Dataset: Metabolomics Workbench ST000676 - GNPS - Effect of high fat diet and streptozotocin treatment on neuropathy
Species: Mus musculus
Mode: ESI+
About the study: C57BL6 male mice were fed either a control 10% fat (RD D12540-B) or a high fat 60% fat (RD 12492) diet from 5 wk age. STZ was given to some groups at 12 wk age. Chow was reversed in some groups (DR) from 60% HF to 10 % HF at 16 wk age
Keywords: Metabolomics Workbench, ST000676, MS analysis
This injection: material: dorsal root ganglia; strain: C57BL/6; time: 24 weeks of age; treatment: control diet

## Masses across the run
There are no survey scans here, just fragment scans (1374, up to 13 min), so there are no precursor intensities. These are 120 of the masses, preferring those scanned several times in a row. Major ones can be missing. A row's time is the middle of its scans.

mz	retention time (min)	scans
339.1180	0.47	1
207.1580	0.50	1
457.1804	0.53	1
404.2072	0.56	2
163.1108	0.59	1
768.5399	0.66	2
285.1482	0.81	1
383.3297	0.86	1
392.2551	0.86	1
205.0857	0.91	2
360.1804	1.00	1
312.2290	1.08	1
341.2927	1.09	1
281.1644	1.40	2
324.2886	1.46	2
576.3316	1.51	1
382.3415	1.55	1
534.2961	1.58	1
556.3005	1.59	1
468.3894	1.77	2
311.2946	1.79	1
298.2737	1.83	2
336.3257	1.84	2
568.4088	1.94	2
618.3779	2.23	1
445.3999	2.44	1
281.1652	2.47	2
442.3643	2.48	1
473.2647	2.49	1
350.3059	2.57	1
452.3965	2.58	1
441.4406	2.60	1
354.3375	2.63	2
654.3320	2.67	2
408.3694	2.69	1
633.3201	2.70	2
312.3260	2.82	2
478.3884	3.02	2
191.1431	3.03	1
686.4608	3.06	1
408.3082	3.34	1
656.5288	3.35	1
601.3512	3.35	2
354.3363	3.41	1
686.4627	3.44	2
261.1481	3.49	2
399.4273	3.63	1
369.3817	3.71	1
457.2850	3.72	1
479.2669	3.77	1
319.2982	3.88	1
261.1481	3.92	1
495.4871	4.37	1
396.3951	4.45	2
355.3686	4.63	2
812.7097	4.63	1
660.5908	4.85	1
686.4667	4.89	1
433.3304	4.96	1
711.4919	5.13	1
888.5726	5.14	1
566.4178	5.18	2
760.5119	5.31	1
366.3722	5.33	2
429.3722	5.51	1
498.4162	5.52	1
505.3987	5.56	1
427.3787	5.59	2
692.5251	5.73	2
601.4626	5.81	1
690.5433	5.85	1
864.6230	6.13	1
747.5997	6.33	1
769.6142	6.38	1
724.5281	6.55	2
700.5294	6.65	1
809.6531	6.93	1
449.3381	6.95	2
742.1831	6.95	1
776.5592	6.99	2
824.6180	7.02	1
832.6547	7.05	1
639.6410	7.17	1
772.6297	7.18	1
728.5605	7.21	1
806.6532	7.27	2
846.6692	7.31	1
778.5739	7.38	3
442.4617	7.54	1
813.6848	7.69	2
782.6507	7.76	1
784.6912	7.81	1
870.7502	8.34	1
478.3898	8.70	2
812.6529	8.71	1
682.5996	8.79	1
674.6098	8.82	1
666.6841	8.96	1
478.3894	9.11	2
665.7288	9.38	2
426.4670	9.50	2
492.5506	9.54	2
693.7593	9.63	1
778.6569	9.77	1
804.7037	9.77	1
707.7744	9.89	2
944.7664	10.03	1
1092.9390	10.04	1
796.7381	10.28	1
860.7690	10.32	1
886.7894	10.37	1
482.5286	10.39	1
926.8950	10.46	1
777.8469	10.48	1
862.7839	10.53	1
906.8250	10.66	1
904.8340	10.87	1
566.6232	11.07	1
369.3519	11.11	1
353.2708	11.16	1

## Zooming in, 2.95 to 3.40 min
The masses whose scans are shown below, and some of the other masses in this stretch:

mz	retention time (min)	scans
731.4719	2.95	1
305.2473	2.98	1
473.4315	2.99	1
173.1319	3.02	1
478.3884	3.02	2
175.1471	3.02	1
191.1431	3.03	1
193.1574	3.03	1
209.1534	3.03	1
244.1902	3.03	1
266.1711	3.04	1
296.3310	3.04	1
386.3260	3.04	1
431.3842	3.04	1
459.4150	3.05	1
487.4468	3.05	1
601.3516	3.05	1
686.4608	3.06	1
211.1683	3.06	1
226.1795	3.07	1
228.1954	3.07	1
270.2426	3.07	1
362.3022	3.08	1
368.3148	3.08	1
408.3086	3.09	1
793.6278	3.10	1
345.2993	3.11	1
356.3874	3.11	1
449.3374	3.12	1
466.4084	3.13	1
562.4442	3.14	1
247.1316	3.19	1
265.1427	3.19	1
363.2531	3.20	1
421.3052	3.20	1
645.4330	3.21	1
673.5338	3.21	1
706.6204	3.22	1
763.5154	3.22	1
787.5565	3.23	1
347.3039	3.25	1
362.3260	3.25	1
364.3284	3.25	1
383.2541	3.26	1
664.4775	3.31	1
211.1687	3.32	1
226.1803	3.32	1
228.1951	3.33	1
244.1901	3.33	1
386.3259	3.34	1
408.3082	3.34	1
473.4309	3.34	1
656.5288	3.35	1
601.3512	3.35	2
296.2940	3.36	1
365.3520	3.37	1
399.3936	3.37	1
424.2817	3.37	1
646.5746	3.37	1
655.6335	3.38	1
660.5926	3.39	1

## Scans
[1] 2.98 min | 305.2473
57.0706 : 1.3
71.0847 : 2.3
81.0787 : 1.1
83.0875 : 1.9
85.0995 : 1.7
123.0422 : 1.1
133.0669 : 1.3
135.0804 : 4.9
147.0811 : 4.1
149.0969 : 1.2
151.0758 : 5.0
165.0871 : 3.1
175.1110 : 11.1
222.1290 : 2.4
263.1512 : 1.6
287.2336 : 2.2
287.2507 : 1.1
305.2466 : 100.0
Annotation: Best ion formula, uncertain: C20H33O2+. A better scan would help confirm this. (p = 0.76).
Assigned peaks: 57.0706: C4H9+; 71.0847: C5H11+; 135.0804: C9H11O+; 147.0811: C10H11O+; 149.0969: C10H13O+; 151.0758: C9H11O2+; 175.1110: C12H15O+; 305.2466: C20H33O2+ (precursor)

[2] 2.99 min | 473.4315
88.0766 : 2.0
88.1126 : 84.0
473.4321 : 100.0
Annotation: By mass alone: 88.1126 C5H14N+. Candidate ion formulas, none certain: C27H57N2O4+ 0.70.

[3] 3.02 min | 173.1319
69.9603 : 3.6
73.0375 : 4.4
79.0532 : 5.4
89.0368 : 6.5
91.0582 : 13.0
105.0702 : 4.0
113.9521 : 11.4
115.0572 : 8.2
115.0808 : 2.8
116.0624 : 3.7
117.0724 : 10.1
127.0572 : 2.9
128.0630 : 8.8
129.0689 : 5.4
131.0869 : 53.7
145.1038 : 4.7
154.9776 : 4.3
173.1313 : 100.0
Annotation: Best ion formula, uncertain: C13H17+. A better scan would help confirm this.

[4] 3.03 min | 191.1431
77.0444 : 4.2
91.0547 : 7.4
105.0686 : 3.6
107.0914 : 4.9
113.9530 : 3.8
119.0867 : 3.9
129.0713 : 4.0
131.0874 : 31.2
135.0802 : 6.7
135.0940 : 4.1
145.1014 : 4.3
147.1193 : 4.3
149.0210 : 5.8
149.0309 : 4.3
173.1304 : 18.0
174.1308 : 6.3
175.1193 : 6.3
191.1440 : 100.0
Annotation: Ion C13H19O+, likely [M+H]+ of C13H18O; structure open.

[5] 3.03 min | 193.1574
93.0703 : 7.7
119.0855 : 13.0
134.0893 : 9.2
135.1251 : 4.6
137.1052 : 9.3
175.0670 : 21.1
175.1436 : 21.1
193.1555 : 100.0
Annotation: By mass alone: 119.0855 C9H11+, 93.0703 C7H9+.

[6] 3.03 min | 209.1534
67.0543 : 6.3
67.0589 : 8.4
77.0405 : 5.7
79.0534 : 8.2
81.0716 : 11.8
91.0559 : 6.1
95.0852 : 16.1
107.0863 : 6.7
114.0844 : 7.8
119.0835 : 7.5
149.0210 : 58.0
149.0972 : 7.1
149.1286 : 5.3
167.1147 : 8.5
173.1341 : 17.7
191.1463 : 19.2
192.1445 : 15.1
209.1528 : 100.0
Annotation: Ion formula C13H21O2+; adduct and structure open.

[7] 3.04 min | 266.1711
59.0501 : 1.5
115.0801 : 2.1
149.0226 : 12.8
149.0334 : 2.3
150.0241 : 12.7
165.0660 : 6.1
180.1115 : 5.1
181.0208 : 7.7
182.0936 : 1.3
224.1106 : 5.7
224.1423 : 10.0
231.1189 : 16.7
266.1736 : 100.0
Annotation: Best ion formula, uncertain: C13H25NNaO3+. This ion alone may not settle the call.

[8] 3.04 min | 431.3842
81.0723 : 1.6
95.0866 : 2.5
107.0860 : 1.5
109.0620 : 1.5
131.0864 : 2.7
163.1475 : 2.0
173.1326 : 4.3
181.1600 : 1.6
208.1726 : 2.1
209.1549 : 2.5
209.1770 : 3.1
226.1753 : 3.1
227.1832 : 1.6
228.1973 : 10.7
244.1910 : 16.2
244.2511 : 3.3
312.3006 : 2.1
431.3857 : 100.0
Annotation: By mass alone: 173.1326 C13H17+, 131.0864 C10H11+, 107.0860 C8H11+, 95.0866 C7H11+. Candidate ion formulas, none certain: C24H51N2O4+ 0.46.

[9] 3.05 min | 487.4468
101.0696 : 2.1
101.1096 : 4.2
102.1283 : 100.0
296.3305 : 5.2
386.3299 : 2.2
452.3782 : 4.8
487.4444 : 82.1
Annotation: By mass alone: 102.1283 C6H16N+. Candidate ion formulas, none certain: C28H59N2O4+ 0.21.

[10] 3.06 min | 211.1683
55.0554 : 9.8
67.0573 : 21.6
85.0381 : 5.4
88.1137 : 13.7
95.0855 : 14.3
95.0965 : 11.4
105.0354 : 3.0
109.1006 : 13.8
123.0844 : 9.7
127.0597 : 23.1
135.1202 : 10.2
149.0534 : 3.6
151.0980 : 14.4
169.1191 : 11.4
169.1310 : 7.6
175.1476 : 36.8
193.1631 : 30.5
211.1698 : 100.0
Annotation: Ion formula C13H23O2+; adduct and structure open. A better scan would help confirm this.

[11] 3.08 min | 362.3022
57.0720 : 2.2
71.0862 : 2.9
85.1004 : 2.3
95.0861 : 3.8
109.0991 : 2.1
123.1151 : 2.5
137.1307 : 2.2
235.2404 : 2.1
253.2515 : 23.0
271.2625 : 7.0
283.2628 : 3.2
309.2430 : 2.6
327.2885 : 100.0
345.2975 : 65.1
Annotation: Candidate ion formulas, none certain: C18H40N3O4+ 0.10.

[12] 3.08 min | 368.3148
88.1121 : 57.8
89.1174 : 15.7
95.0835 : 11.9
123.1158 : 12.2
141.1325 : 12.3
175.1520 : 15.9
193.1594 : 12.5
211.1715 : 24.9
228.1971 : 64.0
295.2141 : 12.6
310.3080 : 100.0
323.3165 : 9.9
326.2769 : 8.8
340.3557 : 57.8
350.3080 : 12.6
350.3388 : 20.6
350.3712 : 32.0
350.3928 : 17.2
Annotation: Best ion formula, uncertain: C22H42NO3+.

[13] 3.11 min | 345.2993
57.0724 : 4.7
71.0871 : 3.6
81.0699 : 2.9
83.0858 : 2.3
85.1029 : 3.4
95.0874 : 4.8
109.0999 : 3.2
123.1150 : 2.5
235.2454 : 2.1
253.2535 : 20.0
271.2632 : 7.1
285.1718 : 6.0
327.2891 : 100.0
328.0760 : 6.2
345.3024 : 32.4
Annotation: A weak lead: MG 17:0, C20H40O4, [M+H]+. A better scan would help confirm this. (p = 0.59).
Assigned peaks: 253.2535: C17H33O+ (loss of C3H8O3); 271.2632: C17H35O2+ (loss of C3H6O2); 327.2891: C20H39O3+ (loss of H2O); 345.3024: C20H41O4+ (precursor)

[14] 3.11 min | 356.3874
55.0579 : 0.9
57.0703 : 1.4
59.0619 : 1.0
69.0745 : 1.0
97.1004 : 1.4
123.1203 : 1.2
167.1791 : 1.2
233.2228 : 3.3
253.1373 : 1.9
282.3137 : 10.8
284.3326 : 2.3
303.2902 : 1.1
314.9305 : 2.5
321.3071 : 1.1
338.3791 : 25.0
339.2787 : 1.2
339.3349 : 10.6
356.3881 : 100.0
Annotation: Ion C23H50NO+, likely [M+H]+ of C23H49NO; structure open. A better scan would help confirm this. (p = 0.85).
Assigned peaks: 57.0703: C4H9+; 97.1004: C7H13+; 167.1791: C12H23+; 282.3137: C19H40N+ (loss of C4H10O); 284.3326: C19H42N+ (loss of C4H8O); 338.3791: C23H48N+ (loss of H2O); 356.3881: C23H50NO+ (precursor)

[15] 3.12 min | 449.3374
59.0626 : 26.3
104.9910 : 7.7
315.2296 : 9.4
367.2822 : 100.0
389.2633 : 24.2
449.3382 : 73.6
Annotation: Best ion formula, uncertain: C26H45N2O4+. This ion alone may not settle the call. (p = 0.61).
Assigned peaks: 367.2822: C22H39O4+ (loss of C4H6N2); 449.3382: C26H45N2O4+ (precursor)

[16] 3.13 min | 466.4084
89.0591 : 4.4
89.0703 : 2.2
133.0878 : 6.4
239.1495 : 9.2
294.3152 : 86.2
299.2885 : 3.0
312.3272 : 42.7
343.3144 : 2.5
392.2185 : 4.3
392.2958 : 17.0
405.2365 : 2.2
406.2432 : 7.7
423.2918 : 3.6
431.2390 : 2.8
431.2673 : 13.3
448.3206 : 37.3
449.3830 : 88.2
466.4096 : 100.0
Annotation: Tentatively CCCCCCCCCCCCCCCOCCOCCOCCOCCOCCO or a related isomer (C25H52O6, [M+NH4]+).

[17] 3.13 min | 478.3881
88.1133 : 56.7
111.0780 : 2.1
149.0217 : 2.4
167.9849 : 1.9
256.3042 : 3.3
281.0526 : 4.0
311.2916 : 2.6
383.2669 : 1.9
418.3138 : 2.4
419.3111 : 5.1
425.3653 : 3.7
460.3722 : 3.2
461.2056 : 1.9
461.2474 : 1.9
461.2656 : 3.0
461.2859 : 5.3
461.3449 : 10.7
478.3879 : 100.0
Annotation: Best ion formula, uncertain: C29H52NO4+. (p = 0.55). Likely class: Steroids and steroid derivatives.
Assigned peaks: 88.1133: C5H14N+; 478.3879: C29H52NO4+ (precursor)

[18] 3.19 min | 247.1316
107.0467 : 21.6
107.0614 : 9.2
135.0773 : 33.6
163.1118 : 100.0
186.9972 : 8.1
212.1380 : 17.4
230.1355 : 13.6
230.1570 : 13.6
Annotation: Best ion formula, uncertain: C15H19O3+. A better scan would help confirm this. (p = 0.85).
Assigned peaks: 163.1118: C11H15O+ (loss of C4H4O2)

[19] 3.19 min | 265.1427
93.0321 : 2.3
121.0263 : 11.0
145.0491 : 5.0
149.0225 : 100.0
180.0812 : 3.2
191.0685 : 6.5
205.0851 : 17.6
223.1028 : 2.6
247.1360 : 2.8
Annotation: Tentatively CCCCOC(=O)c1ccccc1C(=O)OCCC or a related isomer (C15H20O4, [M+H]+). (p = 0.51). Likely class: Benzene and substituted derivatives.
Assigned peaks: 145.0491: C6H9O4+; 149.0225: C8H5O3+; 205.0851: C12H13O3+ (loss of C3H8O)
Chance of each structure for C15H20O4 [M+H]+: 0.26 CCCCOC(=O)c1ccccc1C(=O)OCCC; 0.74 other

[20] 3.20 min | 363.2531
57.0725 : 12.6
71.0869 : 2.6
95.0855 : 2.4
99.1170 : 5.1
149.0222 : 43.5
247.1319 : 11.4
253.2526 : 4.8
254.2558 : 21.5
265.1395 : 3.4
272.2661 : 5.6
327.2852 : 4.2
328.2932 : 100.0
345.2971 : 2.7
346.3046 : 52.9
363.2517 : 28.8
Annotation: Best ion formula, uncertain: C22H35O4+. Much of the strong signal is not assigned to this ion.

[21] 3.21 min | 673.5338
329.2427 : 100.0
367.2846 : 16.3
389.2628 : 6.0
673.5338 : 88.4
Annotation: Candidate ion formulas, none certain: C37H73N2O8+ 0.12.

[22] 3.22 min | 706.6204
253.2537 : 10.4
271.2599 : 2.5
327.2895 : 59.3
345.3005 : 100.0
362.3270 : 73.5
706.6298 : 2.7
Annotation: Candidate ion formulas, none certain: C40H84NO8+ 0.62. Under C40H84NO8+: assigned product ions: 362.3270 C20H44NO4+, 345.3005 C20H41O4+, 327.2895 C20H39O3+, 253.2537 C17H33O+.

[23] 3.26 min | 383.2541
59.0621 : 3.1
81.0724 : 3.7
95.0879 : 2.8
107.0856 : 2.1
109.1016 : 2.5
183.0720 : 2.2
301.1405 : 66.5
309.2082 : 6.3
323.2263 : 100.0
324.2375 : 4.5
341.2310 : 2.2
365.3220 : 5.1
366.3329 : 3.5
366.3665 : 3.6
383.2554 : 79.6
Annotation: Best ion formula, uncertain: C20H40KO4+. This ion alone may not settle the call.

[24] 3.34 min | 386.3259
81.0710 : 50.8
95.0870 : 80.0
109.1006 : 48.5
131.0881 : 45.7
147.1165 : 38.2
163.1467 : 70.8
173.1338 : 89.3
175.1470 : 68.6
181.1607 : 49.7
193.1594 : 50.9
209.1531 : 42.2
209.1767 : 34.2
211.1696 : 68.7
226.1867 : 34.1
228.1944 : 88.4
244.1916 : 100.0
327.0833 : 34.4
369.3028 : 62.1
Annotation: Candidate ion formulas, none certain: C22H44NO4+ 0.87. Under C22H44NO4+: assigned product ions: 369.3028 C22H41O4+, 244.1916 C13H26NO3+, 228.1944 C13H26NO2+, 211.1696 C13H23O2+, 209.1531 C13H21O2+, 193.1594 C13H21O+, 175.1470 C13H19+, 173.1338 C13H17+, 147.1165 C11H15+, 109.1006 C8H13+, 81.0710 C6H9+.

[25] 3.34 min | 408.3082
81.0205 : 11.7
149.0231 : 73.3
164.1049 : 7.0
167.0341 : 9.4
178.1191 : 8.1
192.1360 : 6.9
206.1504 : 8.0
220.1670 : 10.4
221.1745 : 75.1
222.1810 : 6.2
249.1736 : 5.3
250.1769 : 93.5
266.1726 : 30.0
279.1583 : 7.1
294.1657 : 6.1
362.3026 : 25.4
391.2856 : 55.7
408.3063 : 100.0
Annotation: Neutral losses: CH2O2 to 362.3026. Candidate ion formulas, none certain: C22H43NNaO4+ 0.15.

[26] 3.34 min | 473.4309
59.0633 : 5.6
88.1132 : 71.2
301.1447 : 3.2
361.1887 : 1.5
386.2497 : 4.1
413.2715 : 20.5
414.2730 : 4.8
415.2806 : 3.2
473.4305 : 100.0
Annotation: By mass alone: 88.1132 C5H14N+. Candidate ion formulas, none certain: C27H57N2O4+ 0.16.

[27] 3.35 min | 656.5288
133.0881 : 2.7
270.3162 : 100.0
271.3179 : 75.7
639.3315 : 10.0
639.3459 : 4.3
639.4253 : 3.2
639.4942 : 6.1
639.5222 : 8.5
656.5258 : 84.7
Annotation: Best ion formula, uncertain: C34H74NO10+. A better scan would help confirm this. (p = 0.77).
Assigned peaks: 270.3162: C18H40N+; 656.5258: C34H74NO10+ (precursor)

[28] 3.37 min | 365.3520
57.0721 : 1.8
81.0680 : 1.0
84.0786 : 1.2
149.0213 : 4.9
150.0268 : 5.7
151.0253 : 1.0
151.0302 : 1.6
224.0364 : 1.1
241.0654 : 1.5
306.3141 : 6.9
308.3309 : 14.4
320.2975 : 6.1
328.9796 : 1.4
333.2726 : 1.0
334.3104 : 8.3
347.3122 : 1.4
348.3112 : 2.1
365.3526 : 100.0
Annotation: Best ion formula, uncertain: C23H45N2O+. (p = 0.55).
Assigned peaks: 306.3141: C21H40N+ (loss of C2H5NO); 308.3309: C21H42N+ (loss of C2H3NO); 334.3104: C22H40NO+ (loss of CH5N); 365.3526: C23H45N2O+ (precursor)
Chance of each structure for C23H44N2O [M+H]+: 0.23 N-[3-(dimethylamino)propyl]octadeca-9,12-dienamide, CCCCCC=CCC=CCCCCCCCC(=O)NCCCN(C)C; 0.03 N-[2-(methylamino)ethyl]icos-19-ynamide, C#CCCCCCCCCCCCCCCCCCC(=O)NCCNC; 0.74 other

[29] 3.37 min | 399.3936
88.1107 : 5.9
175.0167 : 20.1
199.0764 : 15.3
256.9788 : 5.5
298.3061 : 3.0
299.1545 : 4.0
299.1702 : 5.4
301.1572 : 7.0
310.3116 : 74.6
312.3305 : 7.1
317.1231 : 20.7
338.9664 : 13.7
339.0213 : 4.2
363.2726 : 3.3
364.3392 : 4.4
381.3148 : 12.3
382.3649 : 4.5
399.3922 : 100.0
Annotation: Best ion formula, uncertain: C24H51N2O2+.

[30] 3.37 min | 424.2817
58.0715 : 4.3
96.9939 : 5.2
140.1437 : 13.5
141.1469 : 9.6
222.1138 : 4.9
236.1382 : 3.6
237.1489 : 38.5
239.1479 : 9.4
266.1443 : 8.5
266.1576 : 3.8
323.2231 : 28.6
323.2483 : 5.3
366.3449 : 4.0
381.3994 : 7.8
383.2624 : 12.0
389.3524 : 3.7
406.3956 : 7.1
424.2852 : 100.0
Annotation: By mass alone: 140.1437 C9H18N+.

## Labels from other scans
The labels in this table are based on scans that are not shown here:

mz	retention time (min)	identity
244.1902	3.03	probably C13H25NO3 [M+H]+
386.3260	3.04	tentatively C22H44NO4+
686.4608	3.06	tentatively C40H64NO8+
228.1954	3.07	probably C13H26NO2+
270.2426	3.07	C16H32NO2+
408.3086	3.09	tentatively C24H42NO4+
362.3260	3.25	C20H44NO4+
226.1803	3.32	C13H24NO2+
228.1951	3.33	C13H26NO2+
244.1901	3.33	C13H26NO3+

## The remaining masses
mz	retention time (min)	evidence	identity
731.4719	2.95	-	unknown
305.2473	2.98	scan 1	tentatively C20H33O2+
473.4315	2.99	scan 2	unknown
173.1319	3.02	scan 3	tentatively C13H17+
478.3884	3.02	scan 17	tentatively C29H52NO4+
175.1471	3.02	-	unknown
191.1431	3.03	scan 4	probably C13H18O [M+H]+
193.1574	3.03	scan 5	unknown
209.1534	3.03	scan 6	probably C13H21O2+
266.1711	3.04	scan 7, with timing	probably [M+Na]+ of the molecule that gives 244.1902 (C13H25NO3)
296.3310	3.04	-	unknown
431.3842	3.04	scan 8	unknown
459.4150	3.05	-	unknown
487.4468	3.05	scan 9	unknown
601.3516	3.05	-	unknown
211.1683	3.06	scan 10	probably C13H23O2+
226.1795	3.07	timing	probably [M+H-H2O]+ of the molecule that gives 244.1902 (C13H25NO3)
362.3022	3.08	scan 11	unknown
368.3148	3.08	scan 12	tentatively C22H42NO3+
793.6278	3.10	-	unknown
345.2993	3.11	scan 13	tentatively MG 17:0, C20H40O4 [M+H]+
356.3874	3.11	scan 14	probably C23H49NO [M+H]+
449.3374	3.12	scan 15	tentatively C26H45N2O4+
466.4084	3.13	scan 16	tentatively CCCCCCCCCCCCCCCOCCOCCOCCOCCOCCO or an isomer, C25H52O6 [M+NH4]+, usually a lab contaminant
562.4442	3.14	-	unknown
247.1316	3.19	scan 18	tentatively C15H19O3+
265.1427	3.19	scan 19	tentatively CCCCOC(=O)c1ccccc1C(=O)OCCC or an isomer, C15H20O4 [M+H]+, usually a lab contaminant
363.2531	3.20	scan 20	tentatively C22H35O4+ (the spectrum may be mixed)
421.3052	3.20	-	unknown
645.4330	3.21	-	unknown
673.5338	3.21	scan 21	unknown
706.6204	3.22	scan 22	unknown
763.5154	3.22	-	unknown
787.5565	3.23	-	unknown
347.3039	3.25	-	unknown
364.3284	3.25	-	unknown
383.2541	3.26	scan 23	tentatively C20H40KO4+
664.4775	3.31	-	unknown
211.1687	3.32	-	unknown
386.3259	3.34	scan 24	unknown
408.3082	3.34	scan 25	unknown
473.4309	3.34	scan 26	unknown
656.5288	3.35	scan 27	tentatively C34H74NO10+
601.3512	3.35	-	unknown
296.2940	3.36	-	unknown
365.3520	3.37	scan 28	tentatively C23H45N2O+
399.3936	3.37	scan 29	tentatively C24H51N2O2+
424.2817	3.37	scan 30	unknown
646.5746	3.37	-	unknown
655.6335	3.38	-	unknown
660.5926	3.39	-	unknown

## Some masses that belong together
- At 3.03 min, 3 masses probably come from one molecule, C13H25NO3: 244.1902 [M+H]+, 266.1711 [M+Na]+ and 226.1795 [M+H-H2O]+.